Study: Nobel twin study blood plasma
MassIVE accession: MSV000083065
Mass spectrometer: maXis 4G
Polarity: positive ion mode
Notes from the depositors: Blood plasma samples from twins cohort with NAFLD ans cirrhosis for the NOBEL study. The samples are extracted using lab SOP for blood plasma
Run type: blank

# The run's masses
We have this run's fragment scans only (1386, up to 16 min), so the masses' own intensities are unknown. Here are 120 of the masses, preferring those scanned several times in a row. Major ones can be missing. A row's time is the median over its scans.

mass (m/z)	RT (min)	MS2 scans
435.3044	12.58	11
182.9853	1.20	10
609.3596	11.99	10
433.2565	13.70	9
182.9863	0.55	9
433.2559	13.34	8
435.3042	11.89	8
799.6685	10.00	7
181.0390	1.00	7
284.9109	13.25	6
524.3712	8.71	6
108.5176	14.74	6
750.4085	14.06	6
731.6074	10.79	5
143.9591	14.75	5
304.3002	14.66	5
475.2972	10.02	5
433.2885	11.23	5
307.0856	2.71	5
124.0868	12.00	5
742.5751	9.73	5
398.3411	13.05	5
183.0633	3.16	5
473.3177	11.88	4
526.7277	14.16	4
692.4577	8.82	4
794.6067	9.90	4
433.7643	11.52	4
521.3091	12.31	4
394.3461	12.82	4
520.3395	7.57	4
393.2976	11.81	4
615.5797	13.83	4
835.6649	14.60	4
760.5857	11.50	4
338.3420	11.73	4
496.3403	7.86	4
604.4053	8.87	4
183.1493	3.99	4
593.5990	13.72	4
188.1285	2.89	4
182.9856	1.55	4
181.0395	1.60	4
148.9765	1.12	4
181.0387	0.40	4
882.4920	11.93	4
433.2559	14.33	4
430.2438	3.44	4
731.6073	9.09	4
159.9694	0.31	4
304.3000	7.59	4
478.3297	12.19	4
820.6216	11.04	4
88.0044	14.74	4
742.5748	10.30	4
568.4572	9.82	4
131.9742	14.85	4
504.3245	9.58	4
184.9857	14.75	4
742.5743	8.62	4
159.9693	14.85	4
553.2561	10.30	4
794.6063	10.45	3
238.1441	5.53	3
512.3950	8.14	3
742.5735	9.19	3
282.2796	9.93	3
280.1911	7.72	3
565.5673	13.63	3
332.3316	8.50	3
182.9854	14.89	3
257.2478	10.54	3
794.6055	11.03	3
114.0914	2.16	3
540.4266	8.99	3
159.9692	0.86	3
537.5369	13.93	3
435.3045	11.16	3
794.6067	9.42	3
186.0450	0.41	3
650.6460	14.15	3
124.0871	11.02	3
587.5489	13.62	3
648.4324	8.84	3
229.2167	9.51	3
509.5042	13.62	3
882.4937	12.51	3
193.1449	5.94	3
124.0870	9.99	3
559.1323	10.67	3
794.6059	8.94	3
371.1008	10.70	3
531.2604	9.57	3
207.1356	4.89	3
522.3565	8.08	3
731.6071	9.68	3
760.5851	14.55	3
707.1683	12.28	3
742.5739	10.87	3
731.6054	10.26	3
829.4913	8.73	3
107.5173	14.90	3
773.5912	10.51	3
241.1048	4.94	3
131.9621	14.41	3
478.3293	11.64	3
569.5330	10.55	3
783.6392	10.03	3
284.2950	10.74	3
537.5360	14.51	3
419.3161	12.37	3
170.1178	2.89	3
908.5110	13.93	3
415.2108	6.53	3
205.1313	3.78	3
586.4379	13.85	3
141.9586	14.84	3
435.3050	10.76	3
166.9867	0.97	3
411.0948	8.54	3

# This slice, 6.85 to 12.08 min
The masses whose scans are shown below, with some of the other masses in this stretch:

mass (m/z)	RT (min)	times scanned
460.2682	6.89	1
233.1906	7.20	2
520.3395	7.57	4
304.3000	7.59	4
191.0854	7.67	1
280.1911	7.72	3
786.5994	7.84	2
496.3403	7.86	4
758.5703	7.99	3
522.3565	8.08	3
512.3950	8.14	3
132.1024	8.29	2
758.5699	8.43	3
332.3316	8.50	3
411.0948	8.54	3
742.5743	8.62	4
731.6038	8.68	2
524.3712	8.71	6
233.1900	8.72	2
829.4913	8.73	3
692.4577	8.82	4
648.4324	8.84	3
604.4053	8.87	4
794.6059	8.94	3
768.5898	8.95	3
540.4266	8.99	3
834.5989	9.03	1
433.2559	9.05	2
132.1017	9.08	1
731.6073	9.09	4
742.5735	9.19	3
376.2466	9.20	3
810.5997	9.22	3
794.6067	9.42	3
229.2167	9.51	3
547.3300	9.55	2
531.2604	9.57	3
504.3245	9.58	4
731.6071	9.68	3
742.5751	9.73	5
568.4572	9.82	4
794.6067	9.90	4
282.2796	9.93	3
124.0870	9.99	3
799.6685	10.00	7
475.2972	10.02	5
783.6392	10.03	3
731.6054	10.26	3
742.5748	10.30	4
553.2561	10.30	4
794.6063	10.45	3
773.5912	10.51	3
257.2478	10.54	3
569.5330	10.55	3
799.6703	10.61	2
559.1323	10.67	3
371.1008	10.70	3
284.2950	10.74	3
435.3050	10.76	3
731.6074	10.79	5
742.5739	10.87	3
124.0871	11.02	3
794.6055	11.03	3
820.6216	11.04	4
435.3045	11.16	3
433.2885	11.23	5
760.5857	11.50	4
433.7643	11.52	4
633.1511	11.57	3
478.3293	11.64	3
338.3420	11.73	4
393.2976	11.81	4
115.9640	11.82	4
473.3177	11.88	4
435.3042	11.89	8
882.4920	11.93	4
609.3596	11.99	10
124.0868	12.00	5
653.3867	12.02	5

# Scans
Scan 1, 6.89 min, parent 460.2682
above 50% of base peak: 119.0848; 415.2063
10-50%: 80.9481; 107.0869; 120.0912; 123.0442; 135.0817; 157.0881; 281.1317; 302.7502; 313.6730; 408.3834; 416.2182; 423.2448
No annotation.

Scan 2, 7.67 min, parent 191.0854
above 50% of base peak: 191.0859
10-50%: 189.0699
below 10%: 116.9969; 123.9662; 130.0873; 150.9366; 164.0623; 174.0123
Best ion formula, uncertain: C15H11+.

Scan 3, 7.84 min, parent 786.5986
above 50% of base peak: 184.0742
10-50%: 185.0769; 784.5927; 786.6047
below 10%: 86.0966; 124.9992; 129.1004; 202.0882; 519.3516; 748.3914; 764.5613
phosphatidylcholine; PC 36:2; C44H84NO8P; [M+H]+.
Fragment ions:
  m/z 786.6047 C44H85NO8P+ precursor
  m/z 184.0742 C5H15NO4P+
  m/z 124.9992 C2H6O4P+
  m/z 86.0966 C5H12N+

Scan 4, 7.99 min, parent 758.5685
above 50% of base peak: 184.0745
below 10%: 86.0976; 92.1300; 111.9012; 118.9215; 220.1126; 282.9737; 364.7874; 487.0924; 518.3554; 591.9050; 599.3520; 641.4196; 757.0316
[M+H]+ of PC 34:2, C42H80NO8P (rule-based lipid annotation).
Fragment ions:
  m/z 220.1126 C16H14N+

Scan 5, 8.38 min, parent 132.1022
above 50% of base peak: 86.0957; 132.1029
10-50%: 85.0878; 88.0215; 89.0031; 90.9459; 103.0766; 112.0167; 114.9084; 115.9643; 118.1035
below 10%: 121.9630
Ion C6H14NO2+, likely [M+H]+ of C6H13NO2; structure open. Likely class: Carboxylic acids and derivatives.
Candidates for C6H13NO2 [M+H]+, with the chance of each:
  Isoleucine, CCC(C)C(N)C(=O)O 0.17
  Leucine, CC(C)CC(N)C(=O)O 0.05
  not listed 0.78
Fragment ions:
  m/z 132.1029 C6H14NO2+ precursor
  m/z 86.0957 C5H12N+ (CH2O2 lost)

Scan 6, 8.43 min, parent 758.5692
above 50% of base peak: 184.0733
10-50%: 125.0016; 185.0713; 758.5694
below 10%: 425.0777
phosphatidylcholine; PC 34:2; C42H80NO8P; [M+H]+.
Fragment ions:
  m/z 758.5694 C42H81NO8P+ precursor
  m/z 184.0733 C5H15NO4P+

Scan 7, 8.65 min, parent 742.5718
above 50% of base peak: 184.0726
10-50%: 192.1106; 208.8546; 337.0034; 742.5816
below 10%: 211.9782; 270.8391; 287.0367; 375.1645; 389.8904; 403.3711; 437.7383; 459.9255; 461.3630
[M+H]+ of PC O-34:3, C42H80NO7P (rule-based lipid annotation).
Fragment ions:
  m/z 742.5816 C42H81NO7P+ precursor
  m/z 461.3630 C29H49O4+
  m/z 184.0726 C5H15NO4P+

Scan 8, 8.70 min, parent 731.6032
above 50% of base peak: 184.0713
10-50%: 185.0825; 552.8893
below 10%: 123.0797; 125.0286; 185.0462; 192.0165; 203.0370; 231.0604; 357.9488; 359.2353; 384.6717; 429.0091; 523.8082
Best ion formula, uncertain: C41H84N2O6P+.

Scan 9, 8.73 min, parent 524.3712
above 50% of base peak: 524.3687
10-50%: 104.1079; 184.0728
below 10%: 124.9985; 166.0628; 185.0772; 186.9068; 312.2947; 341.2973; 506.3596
Fragments are those of a lysophosphatidylcholine. Mass fits LPC 18:0, C26H54NO7P, as [M+H]+.
Fragment ions:
  m/z 524.3687 C26H55NO7P+ precursor
  m/z 506.3596 C26H53NO6P+ (H2O lost)
  m/z 184.0728 C5H15NO4P+
  m/z 166.0628 C5H13NO3P+
  m/z 104.1079 C5H14NO+

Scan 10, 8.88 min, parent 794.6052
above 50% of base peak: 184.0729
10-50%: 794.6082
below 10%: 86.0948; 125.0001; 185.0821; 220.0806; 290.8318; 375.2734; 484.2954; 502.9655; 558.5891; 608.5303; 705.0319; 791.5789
Level 3: PC O-38:5 | C46H84NO7P | [M+H]+. Sum composition; the individual chains are not resolved.
Fragment ions:
  m/z 794.6082 C46H85NO7P+ precursor
  m/z 184.0729 C5H15NO4P+
  m/z 125.0001 C2H6O4P+

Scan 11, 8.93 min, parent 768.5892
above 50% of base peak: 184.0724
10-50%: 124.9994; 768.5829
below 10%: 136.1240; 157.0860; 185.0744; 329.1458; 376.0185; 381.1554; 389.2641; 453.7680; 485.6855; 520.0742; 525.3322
Lipid: PC O-36:4 (C44H82NO7P, [M+H]+).
Fragment ions:
  m/z 768.5829 C44H83NO7P+ precursor
  m/z 525.3322 C29H50O6P+
  m/z 184.0724 C5H15NO4P+
  m/z 157.0860 C8H13O3+
  m/z 124.9994 C2H6O4P+

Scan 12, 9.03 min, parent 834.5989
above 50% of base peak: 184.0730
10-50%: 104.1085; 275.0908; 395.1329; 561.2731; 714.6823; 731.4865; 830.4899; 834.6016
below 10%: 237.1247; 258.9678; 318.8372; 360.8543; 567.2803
[M+H]+ of PC 40:6, C48H84NO8P (rule-based lipid annotation).
Fragment ions:
  m/z 834.6016 C48H85NO8P+ precursor
  m/z 731.4865 C42H70NO7P+•
  m/z 275.0908 C15H15O5+
  m/z 237.1247 C10H22O4P+
  m/z 184.0730 C5H15NO4P+

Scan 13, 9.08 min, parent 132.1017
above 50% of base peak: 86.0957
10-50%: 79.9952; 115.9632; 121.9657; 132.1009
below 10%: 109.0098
Ion C6H14NO2+, likely [M+H]+ of C6H13NO2; structure open. Likely class: Carboxylic acids and derivatives.
Candidates for C6H13NO2 [M+H]+, with the chance of each:
  Isoleucine, CCC(C)C(N)C(=O)O 0.26
  Leucine, CC(C)CC(N)C(=O)O 0.04
  not listed 0.70
Fragment ions:
  m/z 132.1009 C6H14NO2+ precursor
  m/z 86.0957 C5H12N+ (CH2O2 lost)

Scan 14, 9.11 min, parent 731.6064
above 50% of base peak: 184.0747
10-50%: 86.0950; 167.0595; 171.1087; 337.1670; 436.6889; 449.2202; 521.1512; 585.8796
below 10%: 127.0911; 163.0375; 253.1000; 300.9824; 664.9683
Fragments are those of a sphingomyelin. Mass fits SM 36:1;O2, C41H83N2O6P, as [M+H]+.
Fragment ions:
  m/z 184.0747 C12H10NO+
  m/z 167.0595 C11H7N2+

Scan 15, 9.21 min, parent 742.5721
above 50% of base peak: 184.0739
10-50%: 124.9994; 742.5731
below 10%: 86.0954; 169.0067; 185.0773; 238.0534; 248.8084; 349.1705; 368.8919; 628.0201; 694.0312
Lipid: PC O-34:3 (C42H80NO7P, [M+H]+).
Fragment ions:
  m/z 742.5731 C42H81NO7P+ precursor
  m/z 184.0739 C5H15NO4P+
  m/z 124.9994 C2H6O4P+

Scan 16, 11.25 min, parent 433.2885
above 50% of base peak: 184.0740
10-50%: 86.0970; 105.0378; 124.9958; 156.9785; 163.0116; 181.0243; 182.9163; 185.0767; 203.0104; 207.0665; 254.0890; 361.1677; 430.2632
Unassigned.

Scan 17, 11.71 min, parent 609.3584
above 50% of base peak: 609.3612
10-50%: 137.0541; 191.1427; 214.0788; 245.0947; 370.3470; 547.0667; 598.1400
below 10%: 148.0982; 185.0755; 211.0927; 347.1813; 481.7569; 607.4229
Likely siloxane background ion. A better scan would help confirm this.

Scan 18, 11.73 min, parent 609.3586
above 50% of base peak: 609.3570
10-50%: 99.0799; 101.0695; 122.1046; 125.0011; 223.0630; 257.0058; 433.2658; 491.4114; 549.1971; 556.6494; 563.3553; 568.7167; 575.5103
Likely siloxane background ion. A better scan would help confirm this.

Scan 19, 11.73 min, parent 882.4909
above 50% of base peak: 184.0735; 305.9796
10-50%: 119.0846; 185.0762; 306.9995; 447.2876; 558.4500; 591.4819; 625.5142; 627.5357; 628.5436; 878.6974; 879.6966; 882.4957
Not annotated.

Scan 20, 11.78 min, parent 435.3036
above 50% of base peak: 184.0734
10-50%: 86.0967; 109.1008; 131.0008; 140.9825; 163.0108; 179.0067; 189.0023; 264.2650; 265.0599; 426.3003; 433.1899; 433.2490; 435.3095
Not annotated.

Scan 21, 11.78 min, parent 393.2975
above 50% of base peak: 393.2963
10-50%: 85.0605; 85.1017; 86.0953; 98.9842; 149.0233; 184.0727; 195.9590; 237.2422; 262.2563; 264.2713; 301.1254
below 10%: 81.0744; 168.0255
Unassigned.

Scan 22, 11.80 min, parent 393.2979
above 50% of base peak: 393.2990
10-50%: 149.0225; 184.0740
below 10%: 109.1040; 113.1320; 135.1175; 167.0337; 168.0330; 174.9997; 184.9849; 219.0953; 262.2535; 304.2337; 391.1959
Not annotated.

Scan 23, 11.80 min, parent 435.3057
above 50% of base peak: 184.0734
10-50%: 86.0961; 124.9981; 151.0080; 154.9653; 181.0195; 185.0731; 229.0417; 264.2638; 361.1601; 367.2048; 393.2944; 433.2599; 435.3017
Losses from the precursor: C2H2O to 393.2944.

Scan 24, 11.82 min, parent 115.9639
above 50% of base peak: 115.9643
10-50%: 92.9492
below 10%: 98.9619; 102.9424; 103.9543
Likely inorganic or metal-containing ion.

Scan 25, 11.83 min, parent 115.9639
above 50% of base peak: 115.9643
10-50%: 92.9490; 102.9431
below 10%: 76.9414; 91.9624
Likely inorganic or metal-containing ion.

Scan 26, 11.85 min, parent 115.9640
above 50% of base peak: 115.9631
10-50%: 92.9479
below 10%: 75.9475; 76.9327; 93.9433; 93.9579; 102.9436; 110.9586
Likely inorganic or metal-containing ion. A better scan would help confirm this.

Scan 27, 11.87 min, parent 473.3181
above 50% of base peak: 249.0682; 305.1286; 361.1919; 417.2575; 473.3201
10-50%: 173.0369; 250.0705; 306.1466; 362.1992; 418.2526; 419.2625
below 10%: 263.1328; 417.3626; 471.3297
Ion C29H46O3P+, likely [M+H]+ of C29H45O3P; structure open. Likely class: Benzene and substituted derivatives.
Candidates for C29H45O3P [M+H]+, with the chance of each:
  CC(C)(C)c1ccc(OP(C)(=O)Oc2ccc(C(C)(C)C)cc2C(C)(C)C)c(C(C)(C)C)c1 0.25
  bis(2,4-ditert-butylphenyl) methyl phosphite, COP(Oc1ccc(C(C)(C)C)cc1C(C)(C)C)Oc1ccc(C(C)(C)C)cc1C(C)(C)C 0.14
  Cc1cc(C(C)(C)C)c(OP(O)Oc2ccc(C(C)(C)C)cc2C(C)(C)C)c(C(C)(C)C)c1 0.11
  not listed 0.50
Fragment ions:
  m/z 473.3201 C29H46O3P+ precursor
  m/z 417.2575 C25H38O3P+ (C4H8 lost)
  m/z 362.1992 C21H31O3P+•
  m/z 361.1919 C21H30O3P+ (C8H16 lost)
  m/z 305.1286 C17H22O3P+ (C12H24 lost)
  m/z 249.0682 C13H14O3P+
  m/z 173.0369 C7H10O3P+

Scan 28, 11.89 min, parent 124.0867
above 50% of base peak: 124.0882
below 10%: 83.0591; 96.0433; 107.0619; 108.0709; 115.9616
The ion is C6H10N3+.

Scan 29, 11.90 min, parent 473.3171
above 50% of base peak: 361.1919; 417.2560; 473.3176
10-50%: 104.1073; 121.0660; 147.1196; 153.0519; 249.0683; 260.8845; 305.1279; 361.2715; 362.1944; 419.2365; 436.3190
The ion is C29H46O3P+. A better scan would help confirm this.

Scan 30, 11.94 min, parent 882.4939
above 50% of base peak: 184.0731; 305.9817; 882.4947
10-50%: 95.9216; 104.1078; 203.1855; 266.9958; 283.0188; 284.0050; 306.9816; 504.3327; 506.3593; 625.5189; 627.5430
No confident match or formula.

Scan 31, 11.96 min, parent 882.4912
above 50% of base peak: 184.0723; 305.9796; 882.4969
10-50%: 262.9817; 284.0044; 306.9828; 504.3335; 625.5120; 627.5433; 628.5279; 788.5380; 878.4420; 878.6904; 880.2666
Unknown.

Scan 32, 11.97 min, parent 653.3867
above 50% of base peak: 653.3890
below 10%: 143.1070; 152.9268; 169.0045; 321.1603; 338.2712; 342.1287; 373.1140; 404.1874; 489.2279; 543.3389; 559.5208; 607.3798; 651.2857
Losses from the precursor: CH2O2 to 607.3798.

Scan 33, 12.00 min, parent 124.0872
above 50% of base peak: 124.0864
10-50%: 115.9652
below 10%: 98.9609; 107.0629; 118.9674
Ion C6H10N3+, likely [M+H]+ of C6H9N3; structure open.

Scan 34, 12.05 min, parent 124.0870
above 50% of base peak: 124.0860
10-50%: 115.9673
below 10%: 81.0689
The ion is C6H10N3+. A better scan would help confirm this.

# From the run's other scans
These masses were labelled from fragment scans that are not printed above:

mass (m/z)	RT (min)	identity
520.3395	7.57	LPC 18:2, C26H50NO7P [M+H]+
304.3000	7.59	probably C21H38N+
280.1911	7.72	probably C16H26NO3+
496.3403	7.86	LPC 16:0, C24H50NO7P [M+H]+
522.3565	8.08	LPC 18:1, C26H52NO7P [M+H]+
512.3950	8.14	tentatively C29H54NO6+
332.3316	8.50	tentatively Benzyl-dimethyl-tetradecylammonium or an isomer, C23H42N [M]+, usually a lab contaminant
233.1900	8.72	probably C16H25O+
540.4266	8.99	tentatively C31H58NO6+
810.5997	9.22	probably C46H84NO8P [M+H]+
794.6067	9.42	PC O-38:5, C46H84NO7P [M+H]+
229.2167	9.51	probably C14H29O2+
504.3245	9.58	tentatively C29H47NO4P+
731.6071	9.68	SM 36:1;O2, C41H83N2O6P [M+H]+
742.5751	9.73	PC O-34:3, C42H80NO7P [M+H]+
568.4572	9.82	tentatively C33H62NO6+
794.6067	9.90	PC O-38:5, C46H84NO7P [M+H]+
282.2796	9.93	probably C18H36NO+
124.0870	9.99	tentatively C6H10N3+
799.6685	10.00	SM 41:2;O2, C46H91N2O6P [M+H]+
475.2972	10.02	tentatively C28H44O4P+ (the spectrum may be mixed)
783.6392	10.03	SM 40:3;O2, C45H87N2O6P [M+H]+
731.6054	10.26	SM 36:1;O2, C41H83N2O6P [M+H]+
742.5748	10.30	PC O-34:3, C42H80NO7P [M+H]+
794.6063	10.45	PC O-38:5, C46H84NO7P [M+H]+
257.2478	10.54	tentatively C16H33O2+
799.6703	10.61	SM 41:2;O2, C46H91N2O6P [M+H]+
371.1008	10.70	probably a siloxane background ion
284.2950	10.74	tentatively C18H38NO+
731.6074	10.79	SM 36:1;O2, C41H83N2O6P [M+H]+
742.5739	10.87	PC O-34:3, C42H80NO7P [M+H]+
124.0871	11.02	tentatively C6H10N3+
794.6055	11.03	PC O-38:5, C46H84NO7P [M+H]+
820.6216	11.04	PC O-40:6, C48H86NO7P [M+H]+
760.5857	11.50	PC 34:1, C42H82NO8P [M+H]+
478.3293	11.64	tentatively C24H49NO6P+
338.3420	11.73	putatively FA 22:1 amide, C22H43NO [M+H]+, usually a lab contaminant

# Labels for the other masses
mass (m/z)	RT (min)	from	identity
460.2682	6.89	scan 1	unlabelled
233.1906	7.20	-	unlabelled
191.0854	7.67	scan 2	tentatively C15H11+
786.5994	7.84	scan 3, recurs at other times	PC 36:2, C44H84NO8P [M+H]+ (perhaps background, or a peak's tail)
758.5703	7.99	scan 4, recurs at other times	PC 34:2, C42H80NO8P [M+H]+ (perhaps background, or a peak's tail)
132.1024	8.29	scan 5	probably C6H13NO2 [M+H]+
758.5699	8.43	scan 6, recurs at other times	PC 34:2, C42H80NO8P [M+H]+ (perhaps background, or a peak's tail)
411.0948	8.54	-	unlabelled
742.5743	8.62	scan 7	PC O-34:3, C42H80NO7P [M+H]+
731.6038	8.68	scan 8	tentatively C41H84N2O6P+
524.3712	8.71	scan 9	LPC 18:0, C26H54NO7P [M+H]+
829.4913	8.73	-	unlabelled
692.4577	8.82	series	probably a PEG-type polymer or detergent, in a series with steps of C2H4O
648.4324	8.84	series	probably a PEG-type polymer or detergent, in a series with steps of C2H4O
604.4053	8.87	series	probably a PEG-type polymer or detergent, in a series with steps of C2H4O
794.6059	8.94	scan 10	PC O-38:5, C46H84NO7P [M+H]+
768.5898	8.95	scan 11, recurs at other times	PC O-36:4, C44H82NO7P [M+H]+ (perhaps background, or a peak's tail)
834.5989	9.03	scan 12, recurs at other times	PC 40:6, C48H84NO8P [M+H]+ (perhaps background, or a peak's tail)
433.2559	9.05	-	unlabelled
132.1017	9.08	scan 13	probably C6H13NO2 [M+H]+
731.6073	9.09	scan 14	SM 36:1;O2, C41H83N2O6P [M+H]+
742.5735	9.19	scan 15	PC O-34:3, C42H80NO7P [M+H]+
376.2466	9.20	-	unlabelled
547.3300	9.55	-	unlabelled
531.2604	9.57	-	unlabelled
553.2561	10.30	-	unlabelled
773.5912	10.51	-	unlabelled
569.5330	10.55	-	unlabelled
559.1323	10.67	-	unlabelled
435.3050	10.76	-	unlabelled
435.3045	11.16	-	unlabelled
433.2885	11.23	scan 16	unlabelled
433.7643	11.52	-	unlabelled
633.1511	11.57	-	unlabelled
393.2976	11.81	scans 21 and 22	unlabelled
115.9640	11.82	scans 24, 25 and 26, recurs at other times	probably an inorganic or metal-containing ion (perhaps background, or a peak's tail)
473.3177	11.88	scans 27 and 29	probably C29H45O3P [M+H]+
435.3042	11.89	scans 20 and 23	unlabelled
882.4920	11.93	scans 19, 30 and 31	unlabelled
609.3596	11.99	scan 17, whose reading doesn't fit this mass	unlabelled
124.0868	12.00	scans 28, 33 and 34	probably C6H9N3 [M+H]+
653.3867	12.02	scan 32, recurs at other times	unlabelled (perhaps background, or a peak's tail)